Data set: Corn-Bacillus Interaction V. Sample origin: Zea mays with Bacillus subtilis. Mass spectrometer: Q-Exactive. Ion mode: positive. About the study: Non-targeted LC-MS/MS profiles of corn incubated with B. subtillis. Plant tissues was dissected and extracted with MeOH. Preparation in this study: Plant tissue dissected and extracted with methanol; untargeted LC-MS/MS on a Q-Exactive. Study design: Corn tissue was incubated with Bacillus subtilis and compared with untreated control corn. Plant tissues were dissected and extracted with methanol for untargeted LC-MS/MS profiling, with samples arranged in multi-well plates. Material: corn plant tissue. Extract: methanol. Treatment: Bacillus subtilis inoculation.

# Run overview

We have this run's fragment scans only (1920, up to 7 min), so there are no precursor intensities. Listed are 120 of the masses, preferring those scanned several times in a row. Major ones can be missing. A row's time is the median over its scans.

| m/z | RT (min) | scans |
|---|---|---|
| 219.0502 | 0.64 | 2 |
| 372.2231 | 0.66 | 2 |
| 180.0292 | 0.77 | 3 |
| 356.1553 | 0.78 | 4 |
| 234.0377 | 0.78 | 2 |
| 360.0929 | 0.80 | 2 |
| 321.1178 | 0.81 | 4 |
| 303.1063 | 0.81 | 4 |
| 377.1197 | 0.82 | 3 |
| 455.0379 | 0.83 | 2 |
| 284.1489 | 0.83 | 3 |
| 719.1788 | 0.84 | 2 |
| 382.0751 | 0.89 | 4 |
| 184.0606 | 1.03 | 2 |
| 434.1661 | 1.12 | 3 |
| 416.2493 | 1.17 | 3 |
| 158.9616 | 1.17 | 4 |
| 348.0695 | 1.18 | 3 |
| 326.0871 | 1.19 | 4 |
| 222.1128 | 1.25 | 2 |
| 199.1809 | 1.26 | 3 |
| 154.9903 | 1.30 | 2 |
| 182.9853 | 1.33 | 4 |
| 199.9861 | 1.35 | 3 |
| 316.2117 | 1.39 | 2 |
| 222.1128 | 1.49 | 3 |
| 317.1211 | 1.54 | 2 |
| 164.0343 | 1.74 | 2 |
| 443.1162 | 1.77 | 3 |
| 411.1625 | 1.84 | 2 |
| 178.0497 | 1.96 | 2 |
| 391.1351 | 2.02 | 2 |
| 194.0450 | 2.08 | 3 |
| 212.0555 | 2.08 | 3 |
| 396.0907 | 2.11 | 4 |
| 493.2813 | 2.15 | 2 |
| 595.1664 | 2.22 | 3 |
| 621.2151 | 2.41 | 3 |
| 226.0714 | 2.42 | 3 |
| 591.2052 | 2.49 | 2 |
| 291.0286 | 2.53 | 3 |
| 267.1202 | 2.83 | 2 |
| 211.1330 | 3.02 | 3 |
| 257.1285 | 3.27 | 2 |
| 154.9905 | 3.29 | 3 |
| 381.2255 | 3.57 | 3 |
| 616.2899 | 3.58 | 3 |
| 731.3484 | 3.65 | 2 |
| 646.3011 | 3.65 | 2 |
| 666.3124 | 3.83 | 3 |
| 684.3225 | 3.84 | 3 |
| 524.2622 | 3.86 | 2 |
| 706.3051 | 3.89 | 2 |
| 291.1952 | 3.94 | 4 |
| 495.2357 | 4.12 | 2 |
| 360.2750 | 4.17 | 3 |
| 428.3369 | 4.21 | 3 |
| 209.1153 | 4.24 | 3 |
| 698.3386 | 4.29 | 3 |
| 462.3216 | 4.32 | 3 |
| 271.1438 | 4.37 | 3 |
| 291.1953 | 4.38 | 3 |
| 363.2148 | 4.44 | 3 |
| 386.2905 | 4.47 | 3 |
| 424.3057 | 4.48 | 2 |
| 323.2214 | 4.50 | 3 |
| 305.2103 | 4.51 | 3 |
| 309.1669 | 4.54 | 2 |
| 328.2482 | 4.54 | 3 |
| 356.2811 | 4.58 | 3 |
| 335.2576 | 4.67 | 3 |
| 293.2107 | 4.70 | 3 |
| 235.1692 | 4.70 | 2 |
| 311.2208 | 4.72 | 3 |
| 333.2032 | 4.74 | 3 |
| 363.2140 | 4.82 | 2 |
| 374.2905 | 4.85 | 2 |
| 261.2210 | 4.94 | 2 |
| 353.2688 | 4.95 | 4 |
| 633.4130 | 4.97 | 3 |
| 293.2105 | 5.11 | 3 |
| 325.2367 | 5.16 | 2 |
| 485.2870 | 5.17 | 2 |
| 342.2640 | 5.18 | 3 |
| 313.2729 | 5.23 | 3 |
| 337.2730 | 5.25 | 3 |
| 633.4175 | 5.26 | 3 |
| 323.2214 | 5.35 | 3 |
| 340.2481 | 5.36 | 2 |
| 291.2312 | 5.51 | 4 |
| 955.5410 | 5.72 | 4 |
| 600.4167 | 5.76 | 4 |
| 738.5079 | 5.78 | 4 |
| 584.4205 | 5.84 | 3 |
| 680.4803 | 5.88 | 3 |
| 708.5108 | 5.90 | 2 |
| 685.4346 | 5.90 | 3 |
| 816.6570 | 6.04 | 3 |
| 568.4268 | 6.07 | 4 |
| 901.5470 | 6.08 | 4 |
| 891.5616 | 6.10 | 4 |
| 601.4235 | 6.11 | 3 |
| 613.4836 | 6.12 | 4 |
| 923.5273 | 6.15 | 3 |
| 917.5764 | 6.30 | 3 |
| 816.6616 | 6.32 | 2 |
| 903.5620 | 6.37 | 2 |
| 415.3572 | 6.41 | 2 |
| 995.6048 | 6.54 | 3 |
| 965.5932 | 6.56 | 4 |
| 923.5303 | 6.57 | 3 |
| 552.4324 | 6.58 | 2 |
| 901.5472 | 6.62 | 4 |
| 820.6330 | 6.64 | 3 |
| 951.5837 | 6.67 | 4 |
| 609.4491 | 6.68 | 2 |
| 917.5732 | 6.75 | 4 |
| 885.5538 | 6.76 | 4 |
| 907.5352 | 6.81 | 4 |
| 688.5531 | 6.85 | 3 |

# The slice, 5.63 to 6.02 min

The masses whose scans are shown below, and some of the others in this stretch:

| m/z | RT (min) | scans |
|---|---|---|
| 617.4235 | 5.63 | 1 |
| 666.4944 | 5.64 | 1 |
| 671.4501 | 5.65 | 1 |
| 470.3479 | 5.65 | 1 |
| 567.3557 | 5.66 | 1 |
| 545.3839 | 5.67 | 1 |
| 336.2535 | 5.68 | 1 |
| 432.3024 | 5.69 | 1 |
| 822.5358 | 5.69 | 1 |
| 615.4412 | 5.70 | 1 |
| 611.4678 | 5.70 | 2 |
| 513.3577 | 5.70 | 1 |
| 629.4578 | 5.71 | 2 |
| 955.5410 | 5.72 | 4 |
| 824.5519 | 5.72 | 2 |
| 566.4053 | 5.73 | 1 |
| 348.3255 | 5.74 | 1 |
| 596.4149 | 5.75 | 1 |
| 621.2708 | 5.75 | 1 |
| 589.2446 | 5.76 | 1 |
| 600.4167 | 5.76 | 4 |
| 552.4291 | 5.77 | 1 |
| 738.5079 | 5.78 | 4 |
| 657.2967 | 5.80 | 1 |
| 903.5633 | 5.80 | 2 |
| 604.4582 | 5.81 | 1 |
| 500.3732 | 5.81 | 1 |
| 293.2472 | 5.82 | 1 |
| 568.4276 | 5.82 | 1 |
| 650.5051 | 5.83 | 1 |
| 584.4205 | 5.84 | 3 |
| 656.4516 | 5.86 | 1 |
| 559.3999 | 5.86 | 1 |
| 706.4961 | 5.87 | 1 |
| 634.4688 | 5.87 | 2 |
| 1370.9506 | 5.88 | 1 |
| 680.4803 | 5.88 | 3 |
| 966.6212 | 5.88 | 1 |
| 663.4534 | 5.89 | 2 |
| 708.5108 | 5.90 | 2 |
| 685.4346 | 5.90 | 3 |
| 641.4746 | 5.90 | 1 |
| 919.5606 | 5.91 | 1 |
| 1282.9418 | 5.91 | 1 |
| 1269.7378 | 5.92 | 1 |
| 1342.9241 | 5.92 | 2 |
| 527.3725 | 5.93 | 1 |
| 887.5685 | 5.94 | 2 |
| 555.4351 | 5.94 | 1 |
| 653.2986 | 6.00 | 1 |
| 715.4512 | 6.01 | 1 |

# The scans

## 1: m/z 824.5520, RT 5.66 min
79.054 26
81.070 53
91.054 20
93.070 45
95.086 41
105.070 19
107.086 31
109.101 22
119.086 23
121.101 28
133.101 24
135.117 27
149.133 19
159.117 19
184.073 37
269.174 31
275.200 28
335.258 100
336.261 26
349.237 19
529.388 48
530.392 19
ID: By mass alone: 159.117 C12H15+, 149.133 C11H17+, 135.117 C10H15+, 133.101 C10H13+, 119.086 C9H11+, 109.101 C8H13+, 107.086 C8H11+, 105.070 C8H9+, 95.086 C7H11+, 93.070 C7H9+, 91.054 C7H7+, 81.070 C6H9+, 79.054 C6H7+.

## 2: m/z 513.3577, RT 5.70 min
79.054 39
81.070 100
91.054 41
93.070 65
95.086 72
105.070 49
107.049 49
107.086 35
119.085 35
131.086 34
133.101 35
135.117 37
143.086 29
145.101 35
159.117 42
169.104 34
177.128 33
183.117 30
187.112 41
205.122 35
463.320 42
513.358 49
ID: The ion is C32H49O5+.
Annotated peaks:
  m/z 513.358 C32H49O5+ precursor
  m/z 463.320 C31H43O3+
  m/z 205.122 C13H17O2+
  m/z 187.112 C13H15O+
  m/z 183.117 C14H15+
  m/z 177.128 C12H17O+
  m/z 159.117 C12H15+
  m/z 145.101 C11H13+
  m/z 143.086 C11H11+
  m/z 135.117 C10H15+
  m/z 133.101 C10H13+
  m/z 131.086 C10H11+
  m/z 119.085 C9H11+
  m/z 107.086 C8H11+
  m/z 107.049 C7H7O+
  m/z 105.070 C8H9+
  m/z 95.086 C7H11+
  m/z 93.070 C7H9+
  m/z 91.054 C7H7+
  m/z 81.070 C6H9+
  m/z 79.054 C6H7+

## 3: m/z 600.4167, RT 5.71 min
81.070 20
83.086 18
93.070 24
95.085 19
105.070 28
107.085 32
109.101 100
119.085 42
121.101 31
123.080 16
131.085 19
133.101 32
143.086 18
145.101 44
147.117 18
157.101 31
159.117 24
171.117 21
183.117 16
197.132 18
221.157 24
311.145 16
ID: By mass alone: 171.117 C13H15+, 159.117 C12H15+, 157.101 C12H13+, 147.117 C11H15+, 145.101 C11H13+, 143.086 C11H11+, 133.101 C10H13+, 131.085 C10H11+, 119.085 C9H11+, 109.101 C8H13+, 107.085 C8H11+, 105.070 C8H9+, 95.085 C7H11+, 93.070 C7H9+, 83.086 C6H11+, 81.070 C6H9+.

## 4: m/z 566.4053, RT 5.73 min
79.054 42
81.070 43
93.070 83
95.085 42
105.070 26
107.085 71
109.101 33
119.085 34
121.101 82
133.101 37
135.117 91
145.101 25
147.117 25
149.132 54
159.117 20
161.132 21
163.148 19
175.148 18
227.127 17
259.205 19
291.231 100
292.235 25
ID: C32H56NO7+; most likely C32H52O7 as [M+NH4]+. No structure assigned. Class: Fatty Acyls.
Annotated peaks:
  m/z 291.231 C19H31O2+
  m/z 259.205 C18H27O+
  m/z 227.127 C12H19O4+
  m/z 175.148 C13H19+
  m/z 163.148 C12H19+
  m/z 161.132 C12H17+
  m/z 159.117 C12H15+
  m/z 149.132 C11H17+
  m/z 147.117 C11H15+
  m/z 145.101 C11H13+
  m/z 135.117 C10H15+
  m/z 133.101 C10H13+
  m/z 119.085 C9H11+
  m/z 109.101 C8H13+
  m/z 107.085 C8H11+
  m/z 105.070 C8H9+
  m/z 95.085 C7H11+
  m/z 93.070 C7H9+
  m/z 81.070 C6H9+
  m/z 79.054 C6H7+

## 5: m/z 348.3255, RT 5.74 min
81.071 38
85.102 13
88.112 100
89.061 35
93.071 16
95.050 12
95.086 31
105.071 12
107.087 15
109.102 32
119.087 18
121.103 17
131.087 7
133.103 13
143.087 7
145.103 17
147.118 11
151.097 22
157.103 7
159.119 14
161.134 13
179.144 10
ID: The ion is C23H42NO+.

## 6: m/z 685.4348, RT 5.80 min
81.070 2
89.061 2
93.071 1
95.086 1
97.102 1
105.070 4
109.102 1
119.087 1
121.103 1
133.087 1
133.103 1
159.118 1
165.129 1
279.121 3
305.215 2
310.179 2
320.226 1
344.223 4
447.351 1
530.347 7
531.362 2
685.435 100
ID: [M+Na]+ of C42H63O4P, probably Tris(2,4-di-tert-butylphenyl)phosphate, CC(C)(C)c1ccc(OP(=O)(Oc2ccc(C(C)(C)C)cc2C(C)(C)C)Oc2ccc(C(C)(C)C)cc2C(C)(C)C)c(C(C)(C)C)c1. Class: Organic phosphoric acids and derivatives. Another ion of the same compound would help confirm this.
Annotated peaks:
  m/z 685.435 C42H63NaO4P+ precursor
  m/z 530.347 C30H52NaO4P+•
  m/z 105.070 C8H9+
  m/z 97.102 C7H13+
  m/z 95.086 C7H11+
  m/z 93.071 C7H9+
  m/z 81.070 C6H9+

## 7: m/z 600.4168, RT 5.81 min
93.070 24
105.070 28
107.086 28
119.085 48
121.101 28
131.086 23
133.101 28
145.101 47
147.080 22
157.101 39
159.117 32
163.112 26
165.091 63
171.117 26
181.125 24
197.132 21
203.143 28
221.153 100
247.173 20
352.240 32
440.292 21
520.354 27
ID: Ion formula probably C40H55O4+. The selected precursor is its M+1 isotope peak.

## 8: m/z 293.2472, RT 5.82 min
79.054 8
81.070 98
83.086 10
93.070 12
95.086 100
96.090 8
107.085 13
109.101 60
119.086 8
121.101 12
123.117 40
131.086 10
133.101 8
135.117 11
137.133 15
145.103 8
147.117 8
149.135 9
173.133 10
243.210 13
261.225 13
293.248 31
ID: A weak lead: FA 18:3 methyl ester, C19H32O2, [M+H]+.
Annotated peaks:
  m/z 293.248 C19H33O2+ precursor
  m/z 243.210 C18H27+
  m/z 147.117 C11H15+
  m/z 137.133 C10H17+
  m/z 135.117 C10H15+
  m/z 133.101 C10H13+
  m/z 131.086 C10H11+
  m/z 123.117 C9H15+
  m/z 119.086 C9H11+
  m/z 109.101 C8H13+
  m/z 107.085 C8H11+
  m/z 95.086 C7H11+
  m/z 93.070 C7H9+
  m/z 83.086 C6H11+
  m/z 81.070 C6H9+
  m/z 79.054 C6H7+

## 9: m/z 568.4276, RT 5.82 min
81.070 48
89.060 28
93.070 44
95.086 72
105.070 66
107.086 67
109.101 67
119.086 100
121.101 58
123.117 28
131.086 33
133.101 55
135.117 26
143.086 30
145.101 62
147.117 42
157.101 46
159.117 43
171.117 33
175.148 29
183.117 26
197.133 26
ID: By mass alone: 171.117 C13H15+, 159.117 C12H15+, 157.101 C12H13+, 147.117 C11H15+, 145.101 C11H13+, 143.086 C11H11+, 135.117 C10H15+, 133.101 C10H13+, 131.086 C10H11+, 123.117 C9H15+, 119.086 C9H11+, 109.101 C8H13+, 107.086 C8H11+, 105.070 C8H9+, 95.086 C7H11+, 93.070 C7H9+, 89.060 C4H9O2+, 81.070 C6H9+.

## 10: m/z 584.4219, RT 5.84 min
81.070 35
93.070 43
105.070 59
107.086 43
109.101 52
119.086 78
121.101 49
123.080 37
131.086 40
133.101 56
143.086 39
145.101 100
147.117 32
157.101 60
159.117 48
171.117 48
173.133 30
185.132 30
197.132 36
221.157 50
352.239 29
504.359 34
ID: By mass alone: 173.133 C13H17+, 171.117 C13H15+, 159.117 C12H15+, 157.101 C12H13+, 147.117 C11H15+, 145.101 C11H13+, 143.086 C11H11+, 133.101 C10H13+, 131.086 C10H11+, 119.086 C9H11+, 109.101 C8H13+, 107.086 C8H11+, 105.070 C8H9+, 93.070 C7H9+, 81.070 C6H9+.

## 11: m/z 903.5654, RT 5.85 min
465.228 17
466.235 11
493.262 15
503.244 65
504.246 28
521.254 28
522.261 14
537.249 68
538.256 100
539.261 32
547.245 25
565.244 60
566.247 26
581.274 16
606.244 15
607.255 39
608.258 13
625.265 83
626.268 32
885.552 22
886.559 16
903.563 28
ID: Ion formula probably C55H75N4O7+. This scan alone may not settle the call.
Annotated peaks:
  m/z 903.563 C55H75N4O7+ precursor
  m/z 886.559 C55H74N4O6+•
  m/z 885.552 C55H73N4O6+ (H2O lost)
  m/z 625.265 C35H37N4O7+
  m/z 607.255 C35H35N4O6+
  m/z 606.244 C35H34N4O6+•
  m/z 581.274 C34H37N4O5+
  m/z 565.244 C33H33N4O5+
  m/z 537.249 C32H33N4O4+

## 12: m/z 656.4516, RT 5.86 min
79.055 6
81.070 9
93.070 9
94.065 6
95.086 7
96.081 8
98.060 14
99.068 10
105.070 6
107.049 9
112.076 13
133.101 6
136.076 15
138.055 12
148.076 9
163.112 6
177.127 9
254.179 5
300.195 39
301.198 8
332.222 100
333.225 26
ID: By mass alone: 133.101 C10H13+, 105.070 C8H9+, 96.081 C6H10N+, 95.086 C7H11+, 94.065 C6H8N+, 93.070 C7H9+, 81.070 C6H9+, 79.055 C6H7+.

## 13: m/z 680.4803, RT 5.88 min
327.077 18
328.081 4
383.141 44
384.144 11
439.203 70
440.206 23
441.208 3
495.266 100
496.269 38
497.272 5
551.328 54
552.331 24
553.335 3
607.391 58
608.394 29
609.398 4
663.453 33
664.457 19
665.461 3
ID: Comes out with scan 6, and the two masses fit one molecule, C42H63O4P, as [M+Na]+ there and [M+NH4]+ here. [M+NH4]+ of C42H63O4P, probably Tris(2,4-di-tert-butylphenyl)phosphate, CC(C)(C)c1ccc(OP(=O)(Oc2ccc(C(C)(C)C)cc2C(C)(C)C)Oc2ccc(C(C)(C)C)cc2C(C)(C)C)c(C(C)(C)C)c1. Class: Organic phosphoric acids and derivatives.
Chance of each structure for C42H63O4P [M+NH4]+:
  Tris(2,4-di-tert-butylphenyl)phosphate, CC(C)(C)c1ccc(OP(=O)(Oc2ccc(C(C)(C)C)cc2C(C)(C)C)Oc2ccc(C(C)(C)C)cc2C(C)(C)C)c(C(C)(C)C)c1, p=0.86
  other, p=0.14
Annotated peaks:
  m/z 663.453 C42H64O4P+ (NH3 lost)
  m/z 607.391 C38H56O4P+ (C4H11N lost)
  m/z 551.328 C34H48O4P+
  m/z 495.266 C30H40O4P+
  m/z 439.203 C26H32O4P+
  m/z 383.141 C22H24O4P+
  m/z 327.077 C18H16O4P+

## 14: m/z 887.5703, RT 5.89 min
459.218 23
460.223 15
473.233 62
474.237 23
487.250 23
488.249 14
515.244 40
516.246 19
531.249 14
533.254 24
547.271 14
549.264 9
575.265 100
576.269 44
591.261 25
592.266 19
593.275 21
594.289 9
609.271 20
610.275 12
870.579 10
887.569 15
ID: Ion formula probably C55H75N4O6+.
Annotated peaks:
  m/z 887.569 C55H75N4O6+ precursor
  m/z 610.275 C35H38N4O6+•
  m/z 609.271 C35H37N4O6+
  m/z 593.275 C35H37N4O5+
  m/z 592.266 C37H38NO6+
  m/z 591.261 C35H35N4O5+
  m/z 575.265 C35H35N4O4+
  m/z 549.264 C36H37O5+
  m/z 547.271 C34H35N4O3+
  m/z 533.254 C33H33N4O3+
  m/z 531.249 C31H35N2O6+
  m/z 460.223 C27H30N3O4+

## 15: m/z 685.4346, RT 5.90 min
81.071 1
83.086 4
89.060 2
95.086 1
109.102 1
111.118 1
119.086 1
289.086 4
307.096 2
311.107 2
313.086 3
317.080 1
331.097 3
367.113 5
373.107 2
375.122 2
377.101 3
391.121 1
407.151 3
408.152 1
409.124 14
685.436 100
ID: The ion is C42H63NaO4P+. Another ion of the same compound would help confirm this.

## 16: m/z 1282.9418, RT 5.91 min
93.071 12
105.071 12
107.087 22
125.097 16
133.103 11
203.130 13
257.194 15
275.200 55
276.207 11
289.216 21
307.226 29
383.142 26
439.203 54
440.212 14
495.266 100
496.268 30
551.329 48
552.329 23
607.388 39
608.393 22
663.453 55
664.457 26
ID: By mass alone: 105.071 C8H9+.

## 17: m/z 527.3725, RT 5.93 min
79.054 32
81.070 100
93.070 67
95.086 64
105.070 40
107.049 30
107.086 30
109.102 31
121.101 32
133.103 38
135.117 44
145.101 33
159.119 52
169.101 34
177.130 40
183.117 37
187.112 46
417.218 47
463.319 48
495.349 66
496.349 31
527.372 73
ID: The ion is C33H51O5+.
Annotated peaks:
  m/z 527.372 C33H51O5+ precursor
  m/z 495.349 C32H47O4+ (CH4O lost)
  m/z 463.319 C31H43O3+
  m/z 187.112 C13H15O+
  m/z 183.117 C14H15+
  m/z 169.101 C13H13+
  m/z 145.101 C11H13+
  m/z 135.117 C10H15+
  m/z 107.086 C8H11+
  m/z 107.049 C7H7O+
  m/z 105.070 C8H9+
  m/z 95.086 C7H11+
  m/z 93.070 C7H9+
  m/z 81.070 C6H9+
  m/z 79.054 C6H7+

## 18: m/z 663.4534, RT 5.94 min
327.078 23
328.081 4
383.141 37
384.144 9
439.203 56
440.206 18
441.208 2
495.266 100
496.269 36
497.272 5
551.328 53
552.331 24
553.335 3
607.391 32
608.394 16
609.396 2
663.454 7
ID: Appears at about the same time as scan 6, and together they fit one molecule, C42H63O4P, as [M+Na]+ there and [M+H]+ here. Tris(2,4-di-tert-butylphenyl)phosphate, C42H63O4P, [M+H]+, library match (level 2). SMILES CC(C)(C)c1ccc(OP(=O)(Oc2ccc(C(C)(C)C)cc2C(C)(C)C)Oc2ccc(C(C)(C)C)cc2C(C)(C)C)c(C(C)(C)C)c1 Stereochemistry is not determined. Class: Organic acids and derivatives > Organic phosphoric acids and derivatives.
Annotated peaks:
  m/z 663.454 C42H64O4P+ precursor
  m/z 607.391 C38H56O4P+ (C4H8 lost)
  m/z 551.328 C34H48O4P+
  m/z 495.266 C30H40O4P+
  m/z 439.203 C26H32O4P+
  m/z 383.141 C22H24O4P+
  m/z 327.078 C18H16O4P+

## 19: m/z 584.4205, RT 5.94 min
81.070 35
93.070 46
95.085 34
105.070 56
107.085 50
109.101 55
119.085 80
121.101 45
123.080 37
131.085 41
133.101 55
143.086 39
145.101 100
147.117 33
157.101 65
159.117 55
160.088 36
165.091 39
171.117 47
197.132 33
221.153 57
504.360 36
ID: By mass alone: 171.117 C13H15+, 159.117 C12H15+, 157.101 C12H13+, 147.117 C11H15+, 145.101 C11H13+, 143.086 C11H11+, 133.101 C10H13+, 131.085 C10H11+, 119.085 C9H11+, 109.101 C8H13+, 107.085 C8H11+, 105.070 C8H9+, 95.085 C7H11+, 93.070 C7H9+, 81.070 C6H9+.

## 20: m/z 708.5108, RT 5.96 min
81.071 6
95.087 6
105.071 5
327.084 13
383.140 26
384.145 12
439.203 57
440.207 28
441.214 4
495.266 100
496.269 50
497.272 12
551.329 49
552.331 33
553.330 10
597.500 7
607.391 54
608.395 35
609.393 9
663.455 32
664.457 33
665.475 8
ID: Mass differences fit C2H7N to 663.455. By mass alone: 81.071 C6H9+.

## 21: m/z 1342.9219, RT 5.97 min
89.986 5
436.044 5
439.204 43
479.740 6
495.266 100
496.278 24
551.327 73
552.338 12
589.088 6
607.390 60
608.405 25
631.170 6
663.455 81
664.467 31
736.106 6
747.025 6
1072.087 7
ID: The ion is C84H130NO8P2+. Another ion of the same compound would help confirm this. Much of the strong signal is not assigned to this ion.

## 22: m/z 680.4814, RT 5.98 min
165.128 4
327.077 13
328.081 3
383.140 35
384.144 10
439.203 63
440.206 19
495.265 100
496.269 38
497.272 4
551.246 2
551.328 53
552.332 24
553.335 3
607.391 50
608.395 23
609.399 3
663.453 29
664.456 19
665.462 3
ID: Comes out with scan 6, and together they fit one molecule, C42H63O4P, as [M+Na]+ there and [M+NH4]+ here. [M+NH4]+ of C42H63O4P, probably Tris(2,4-di-tert-butylphenyl)phosphate, CC(C)(C)c1ccc(OP(=O)(Oc2ccc(C(C)(C)C)cc2C(C)(C)C)Oc2ccc(C(C)(C)C)cc2C(C)(C)C)c(C(C)(C)C)c1. Class: Organic phosphoric acids and derivatives.
Chance of each structure for C42H63O4P [M+NH4]+:
  Tris(2,4-di-tert-butylphenyl)phosphate, CC(C)(C)c1ccc(OP(=O)(Oc2ccc(C(C)(C)C)cc2C(C)(C)C)Oc2ccc(C(C)(C)C)cc2C(C)(C)C)c(C(C)(C)C)c1, p=0.85
  other, p=0.15
Annotated peaks:
  m/z 663.453 C42H64O4P+ (NH3 lost)
  m/z 607.391 C38H56O4P+ (C4H11N lost)
  m/z 551.328 C34H48O4P+
  m/z 495.265 C30H40O4P+
  m/z 439.203 C26H32O4P+
  m/z 383.140 C22H24O4P+
  m/z 327.077 C18H16O4P+
  m/z 165.128 C11H17O+

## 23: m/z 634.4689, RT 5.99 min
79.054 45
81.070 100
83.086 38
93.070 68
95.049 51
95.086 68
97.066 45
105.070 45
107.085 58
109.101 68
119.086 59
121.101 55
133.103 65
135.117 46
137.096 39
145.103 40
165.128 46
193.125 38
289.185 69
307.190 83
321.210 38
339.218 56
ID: Ion formula probably C37H64NO7+. Another ion of the same compound would help confirm this.
Annotated peaks:
  m/z 339.218 C19H31O5+
  m/z 321.210 C22H27NO+•
  m/z 307.190 C18H27O4+
  m/z 165.128 C11H17O+
  m/z 137.096 C9H13O+
  m/z 135.117 C10H15+
  m/z 119.086 C9H11+
  m/z 109.101 C8H13+
  m/z 107.085 C8H11+
  m/z 105.070 C8H9+
  m/z 97.066 C6H9O+
  m/z 95.086 C7H11+
  m/z 95.049 C6H7O+
  m/z 93.070 C7H9+
  m/z 83.086 C6H11+
  m/z 81.070 C6H9+
  m/z 79.054 C6H7+

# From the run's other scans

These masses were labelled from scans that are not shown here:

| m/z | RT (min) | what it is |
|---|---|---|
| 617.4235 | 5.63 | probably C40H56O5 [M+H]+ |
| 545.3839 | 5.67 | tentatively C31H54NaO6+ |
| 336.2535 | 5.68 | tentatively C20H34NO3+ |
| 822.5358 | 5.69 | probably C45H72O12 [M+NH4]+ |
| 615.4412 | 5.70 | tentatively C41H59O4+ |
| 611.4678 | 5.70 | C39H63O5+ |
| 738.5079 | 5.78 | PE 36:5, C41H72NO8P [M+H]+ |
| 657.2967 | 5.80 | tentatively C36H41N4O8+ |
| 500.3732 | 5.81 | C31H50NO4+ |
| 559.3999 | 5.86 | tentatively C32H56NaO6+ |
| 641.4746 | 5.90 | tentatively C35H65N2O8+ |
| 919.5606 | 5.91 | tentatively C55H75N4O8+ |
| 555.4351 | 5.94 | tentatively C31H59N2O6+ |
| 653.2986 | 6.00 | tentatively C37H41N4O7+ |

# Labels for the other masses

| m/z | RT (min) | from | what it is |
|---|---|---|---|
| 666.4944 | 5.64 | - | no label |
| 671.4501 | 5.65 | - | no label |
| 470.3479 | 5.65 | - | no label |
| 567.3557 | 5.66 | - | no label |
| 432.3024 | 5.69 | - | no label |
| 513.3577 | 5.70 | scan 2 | C32H49O5+ |
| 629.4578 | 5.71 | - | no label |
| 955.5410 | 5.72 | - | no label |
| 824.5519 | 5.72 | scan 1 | no label |
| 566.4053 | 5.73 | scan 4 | probably C32H52O7 [M+NH4]+ |
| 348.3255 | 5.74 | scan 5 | probably C23H42NO+ |
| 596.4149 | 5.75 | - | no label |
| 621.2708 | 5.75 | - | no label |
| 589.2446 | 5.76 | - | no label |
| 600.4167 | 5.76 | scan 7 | perhaps an isotope peak of C40H55O4+ |
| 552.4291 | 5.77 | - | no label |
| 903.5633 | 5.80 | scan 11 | tentatively C55H75N4O7+ |
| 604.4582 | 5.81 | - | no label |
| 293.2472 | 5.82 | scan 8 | tentatively FA 18:3 methyl ester, C19H32O2 [M+H]+ |
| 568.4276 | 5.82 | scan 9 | no label |
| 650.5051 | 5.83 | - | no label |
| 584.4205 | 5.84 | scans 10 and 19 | no label |
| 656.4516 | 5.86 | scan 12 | no label |
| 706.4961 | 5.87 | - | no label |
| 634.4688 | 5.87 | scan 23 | tentatively C37H64NO7+ |
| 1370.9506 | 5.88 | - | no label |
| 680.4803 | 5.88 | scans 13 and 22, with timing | probably [M+NH4]+ of the molecule that gives 663.4534 (putatively Tris(2,4-di-tert-butylphenyl)phosphate), usually a lab contaminant |
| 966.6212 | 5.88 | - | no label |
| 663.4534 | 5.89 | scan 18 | putatively Tris(2,4-di-tert-butylphenyl)phosphate, C42H63O4P [M+H]+, usually a lab contaminant |
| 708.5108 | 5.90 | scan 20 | no label |
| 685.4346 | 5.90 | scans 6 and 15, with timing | probably [M+Na]+ of the molecule that gives 663.4534 (putatively Tris(2,4-di-tert-butylphenyl)phosphate), usually a lab contaminant |
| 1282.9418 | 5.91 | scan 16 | no label |
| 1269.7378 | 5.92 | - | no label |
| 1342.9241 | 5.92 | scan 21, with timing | probably [2M+NH4]+ of the molecule that gives 663.4534 (putatively Tris(2,4-di-tert-butylphenyl)phosphate), usually a lab contaminant |
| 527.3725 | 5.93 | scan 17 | C33H51O5+ |
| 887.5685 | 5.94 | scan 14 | tentatively C55H75N4O6+ |
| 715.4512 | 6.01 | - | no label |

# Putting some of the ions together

- At 5.89 min, 4 masses probably come from one molecule, putatively Tris(2,4-di-tert-butylphenyl)phosphate (C42H63O4P), usually a lab contaminant: 663.4534 [M+H]+, 685.4346 [M+Na]+, 680.4803 [M+NH4]+ and 1342.9241 [2M+NH4]+.